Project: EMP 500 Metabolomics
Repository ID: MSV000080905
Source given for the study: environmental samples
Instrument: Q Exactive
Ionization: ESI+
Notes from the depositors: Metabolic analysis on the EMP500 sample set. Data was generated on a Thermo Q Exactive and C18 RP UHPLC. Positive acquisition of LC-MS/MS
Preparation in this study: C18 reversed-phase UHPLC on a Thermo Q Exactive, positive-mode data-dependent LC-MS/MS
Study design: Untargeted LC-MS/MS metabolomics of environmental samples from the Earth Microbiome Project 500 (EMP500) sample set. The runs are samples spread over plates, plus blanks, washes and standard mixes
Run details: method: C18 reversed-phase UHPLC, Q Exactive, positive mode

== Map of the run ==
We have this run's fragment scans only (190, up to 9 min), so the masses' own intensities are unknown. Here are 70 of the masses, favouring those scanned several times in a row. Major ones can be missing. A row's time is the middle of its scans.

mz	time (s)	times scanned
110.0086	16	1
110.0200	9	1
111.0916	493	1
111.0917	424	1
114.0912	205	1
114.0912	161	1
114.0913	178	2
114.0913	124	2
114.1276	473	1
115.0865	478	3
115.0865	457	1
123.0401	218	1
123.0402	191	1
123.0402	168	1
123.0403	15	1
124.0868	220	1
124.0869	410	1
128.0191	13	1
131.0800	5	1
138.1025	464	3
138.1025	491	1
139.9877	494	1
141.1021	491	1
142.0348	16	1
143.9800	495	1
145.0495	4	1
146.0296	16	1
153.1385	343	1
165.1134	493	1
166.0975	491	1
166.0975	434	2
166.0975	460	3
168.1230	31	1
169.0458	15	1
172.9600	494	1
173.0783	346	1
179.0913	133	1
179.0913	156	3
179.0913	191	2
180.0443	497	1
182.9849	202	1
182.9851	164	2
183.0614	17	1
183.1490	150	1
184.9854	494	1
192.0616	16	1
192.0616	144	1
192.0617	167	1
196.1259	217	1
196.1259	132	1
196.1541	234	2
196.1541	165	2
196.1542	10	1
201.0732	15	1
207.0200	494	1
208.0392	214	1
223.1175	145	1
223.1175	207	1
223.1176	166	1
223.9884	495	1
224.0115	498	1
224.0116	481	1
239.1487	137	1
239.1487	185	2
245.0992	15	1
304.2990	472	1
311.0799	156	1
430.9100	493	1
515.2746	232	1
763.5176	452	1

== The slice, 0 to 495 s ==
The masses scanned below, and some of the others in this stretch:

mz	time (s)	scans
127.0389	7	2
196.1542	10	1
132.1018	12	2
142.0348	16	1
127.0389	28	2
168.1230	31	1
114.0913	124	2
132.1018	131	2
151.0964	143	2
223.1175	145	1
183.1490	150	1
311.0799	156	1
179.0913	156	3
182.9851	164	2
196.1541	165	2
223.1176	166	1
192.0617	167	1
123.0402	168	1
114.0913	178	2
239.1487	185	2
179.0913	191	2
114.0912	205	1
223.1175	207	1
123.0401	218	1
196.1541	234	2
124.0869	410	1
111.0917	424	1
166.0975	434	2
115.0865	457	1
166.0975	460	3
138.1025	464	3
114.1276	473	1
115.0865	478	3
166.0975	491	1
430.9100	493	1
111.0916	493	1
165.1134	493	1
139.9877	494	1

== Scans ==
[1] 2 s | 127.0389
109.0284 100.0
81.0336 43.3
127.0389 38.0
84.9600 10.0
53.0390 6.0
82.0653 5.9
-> Assigned ions: 109.0284 C6H5O2+, 81.0336 C5H5O+. The ion is C6H7O3+. Confidence 1.00.

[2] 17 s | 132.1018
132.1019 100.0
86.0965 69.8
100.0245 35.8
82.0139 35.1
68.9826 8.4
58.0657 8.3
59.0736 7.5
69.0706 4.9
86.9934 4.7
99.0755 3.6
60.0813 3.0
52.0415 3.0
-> Likely formula C6H13NO2 ([M+H]+, ion C6H14NO2+). Confidence 0.96.
Candidates for C6H13NO2 [M+H]+, with the chance of each: Leucine, CC(C)CC(N)C(=O)O (34%); Isoleucine, CCC(C)C(N)C(=O)O (6%); 2-(propylamino)propanoic acid, CCCNC(C)C(=O)O (3%); Norleucine, CCCCC(N)C(=O)O (3%); none of these (54%)

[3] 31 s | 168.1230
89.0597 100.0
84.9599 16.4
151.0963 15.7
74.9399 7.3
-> The ion is C6H18NO4+. Confidence 1.00.
Candidates for C6H14O4 [M+NH4]+, with the chance of each: Triethylene glycol, OCCOCCOCCO (41%); none of these (59%)

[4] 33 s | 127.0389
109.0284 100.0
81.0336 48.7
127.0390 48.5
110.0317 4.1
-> The ion is C6H7O3+. Confidence 1.00.

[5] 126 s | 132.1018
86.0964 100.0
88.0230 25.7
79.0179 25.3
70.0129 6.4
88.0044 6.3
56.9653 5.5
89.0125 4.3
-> Likely formula C6H13NO2 ([M+H]+, ion C6H14NO2+). Confidence 0.98. Class: Carboxylic acids and derivatives.
Candidates for C6H13NO2 [M+H]+, with the chance of each: Leucine, CC(C)CC(N)C(=O)O (33%); Isoleucine, CCC(C)C(N)C(=O)O (9%); none of these (58%)

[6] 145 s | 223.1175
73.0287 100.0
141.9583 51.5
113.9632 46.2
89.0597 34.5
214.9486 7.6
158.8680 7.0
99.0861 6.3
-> Likely formula C9H18O6 ([M+H]+, ion C9H19O6+). Confidence 0.98. Class: Carboxylic acids and derivatives.
Candidates for C9H18O6 [M+H]+, with the chance of each: 2-[2-[2-(2-hydroxyethoxy)ethoxy]ethoxy]ethyl formate, O=COCCOCCOCCOCCO (55%); none of these (45%)

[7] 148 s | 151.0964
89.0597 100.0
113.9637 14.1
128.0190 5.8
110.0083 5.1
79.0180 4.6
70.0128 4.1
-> Likely formula C6H14O4 ([M+H]+, ion C6H15O4+). Confidence 0.98. Class: Organooxygen compounds.
Candidates for C6H14O4 [M+H]+, with the chance of each: Triethylene glycol, OCCOCCOCCO (40%); 1-[1-(1-hydroxyethoxy)ethoxy]ethanol, CC(O)OC(C)OC(C)O (4%); none of these (56%)

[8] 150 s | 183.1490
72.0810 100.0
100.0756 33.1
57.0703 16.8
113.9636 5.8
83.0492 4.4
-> The ion is C10H19N2O+. Confidence 1.00.

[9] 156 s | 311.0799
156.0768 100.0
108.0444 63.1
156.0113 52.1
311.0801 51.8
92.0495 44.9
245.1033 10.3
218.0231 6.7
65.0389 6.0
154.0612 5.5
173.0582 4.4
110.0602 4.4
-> Assigned product ions: 156.0768 C6H10N3O2+, 156.0113 C6H6NO2S+, 108.0444 C6H6NO+. [M+H]+, C12H14N4O4S, COc1cc(NS(=O)(=O)c2ccc(N)cc2)nc(OC)n1, Sulfadimethoxine [level 2] Alternative with the same formula: Sulfadoxine (COc1ncnc(NS(=O)(=O)c2ccc(N)cc2)c1OC).

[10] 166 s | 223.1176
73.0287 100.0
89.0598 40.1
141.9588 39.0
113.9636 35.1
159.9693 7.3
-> Assigned product ions: 89.0598 C4H9O2+, 73.0287 C3H5O2+. Likely formula C9H18O6 ([M+H]+, ion C9H19O6+). Confidence 0.99. Class: Carboxylic acids and derivatives.
Candidates for C9H18O6 [M+H]+, with the chance of each: 2-[2-[2-(2-hydroxyethoxy)ethoxy]ethoxy]ethyl formate, O=COCCOCCOCCOCCO (55%); none of these (45%)

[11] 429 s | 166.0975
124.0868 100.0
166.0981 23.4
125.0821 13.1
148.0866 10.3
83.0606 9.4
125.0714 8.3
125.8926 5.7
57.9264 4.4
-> Peaks explained: 148.0866 C8H10N3+, 124.0868 C6H10N3+. Likely formula C8H11N3O ([M+H]+, ion C8H12N3O+). Confidence 0.88.
Candidates for C8H11N3O [M+H]+, with the chance of each: N-(2,5-dimethylpyrimidin-4-yl)acetamide, CC(=O)Nc1nc(C)ncc1C (in silico) (9%); CC(=O)Nc1cnc(C)nc1C (in silico) (4%); CC(=O)Nc1nc(C)cnc1C (in silico) (4%); none of these (83%)

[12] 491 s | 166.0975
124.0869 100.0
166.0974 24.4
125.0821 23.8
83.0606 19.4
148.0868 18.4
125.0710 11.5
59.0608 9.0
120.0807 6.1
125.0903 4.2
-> Likely formula C8H11N3O ([M+H]+, ion C8H12N3O+). Confidence 0.89.
Candidates for C8H11N3O [M+H]+, with the chance of each: N-(2,5-dimethylpyrimidin-4-yl)acetamide, CC(=O)Nc1nc(C)ncc1C (in silico) (9%); CC(=O)Nc1cnc(C)nc1C (in silico) (4%); CC(=O)Nc1nc(C)cnc1C (in silico) (4%); none of these (83%)

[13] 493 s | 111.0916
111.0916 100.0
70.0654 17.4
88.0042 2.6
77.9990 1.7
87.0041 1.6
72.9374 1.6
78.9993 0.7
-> The ion is C6H11N2+. Confidence 0.99.

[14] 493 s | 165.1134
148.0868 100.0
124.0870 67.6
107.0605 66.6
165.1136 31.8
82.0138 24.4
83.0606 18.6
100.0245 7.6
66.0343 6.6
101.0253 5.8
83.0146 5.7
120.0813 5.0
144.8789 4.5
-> The ion is C8H13N4+. Confidence 1.00.

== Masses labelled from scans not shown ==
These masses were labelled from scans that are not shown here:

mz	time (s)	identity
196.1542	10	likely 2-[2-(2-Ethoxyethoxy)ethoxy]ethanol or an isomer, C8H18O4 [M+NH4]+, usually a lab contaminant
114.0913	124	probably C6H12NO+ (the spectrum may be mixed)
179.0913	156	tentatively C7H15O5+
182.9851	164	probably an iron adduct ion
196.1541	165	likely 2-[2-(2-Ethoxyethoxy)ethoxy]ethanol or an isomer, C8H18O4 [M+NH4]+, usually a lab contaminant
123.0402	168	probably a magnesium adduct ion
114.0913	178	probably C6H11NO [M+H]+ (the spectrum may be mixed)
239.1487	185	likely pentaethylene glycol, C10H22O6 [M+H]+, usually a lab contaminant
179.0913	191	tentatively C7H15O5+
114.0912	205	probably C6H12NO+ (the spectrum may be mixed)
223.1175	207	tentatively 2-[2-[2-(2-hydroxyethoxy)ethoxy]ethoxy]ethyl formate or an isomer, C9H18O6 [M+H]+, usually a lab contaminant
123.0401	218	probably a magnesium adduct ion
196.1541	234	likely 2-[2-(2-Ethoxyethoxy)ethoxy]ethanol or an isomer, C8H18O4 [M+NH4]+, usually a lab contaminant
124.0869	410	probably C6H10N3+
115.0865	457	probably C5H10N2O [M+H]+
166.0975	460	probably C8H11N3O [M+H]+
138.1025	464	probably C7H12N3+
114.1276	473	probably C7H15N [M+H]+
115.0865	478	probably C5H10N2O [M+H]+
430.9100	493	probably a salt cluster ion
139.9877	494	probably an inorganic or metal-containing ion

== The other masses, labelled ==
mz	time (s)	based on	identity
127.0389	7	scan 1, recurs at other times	C6H7O3+ (perhaps background, or a peak's tail)
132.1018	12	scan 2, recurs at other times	probably C6H13NO2 [M+H]+ (perhaps background, or a peak's tail)
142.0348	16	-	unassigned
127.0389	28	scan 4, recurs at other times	C6H7O3+ (perhaps background, or a peak's tail)
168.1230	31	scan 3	C6H18NO4+
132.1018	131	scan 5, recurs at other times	probably C6H13NO2 [M+H]+ (perhaps background, or a peak's tail)
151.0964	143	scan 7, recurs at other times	probably C6H14O4 [M+H]+ (perhaps background, or a peak's tail)
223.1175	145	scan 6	probably C9H18O6 [M+H]+
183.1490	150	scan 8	C10H19N2O+
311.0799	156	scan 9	putatively Sulfadimethoxine or an isomer, C12H14N4O4S [M+H]+, often an added standard
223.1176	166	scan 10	probably C9H18O6 [M+H]+
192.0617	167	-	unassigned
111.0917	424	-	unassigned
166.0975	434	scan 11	probably C8H11N3O [M+H]+
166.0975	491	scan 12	probably C8H11N3O [M+H]+
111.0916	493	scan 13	C6H11N2+
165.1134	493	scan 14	C8H13N4+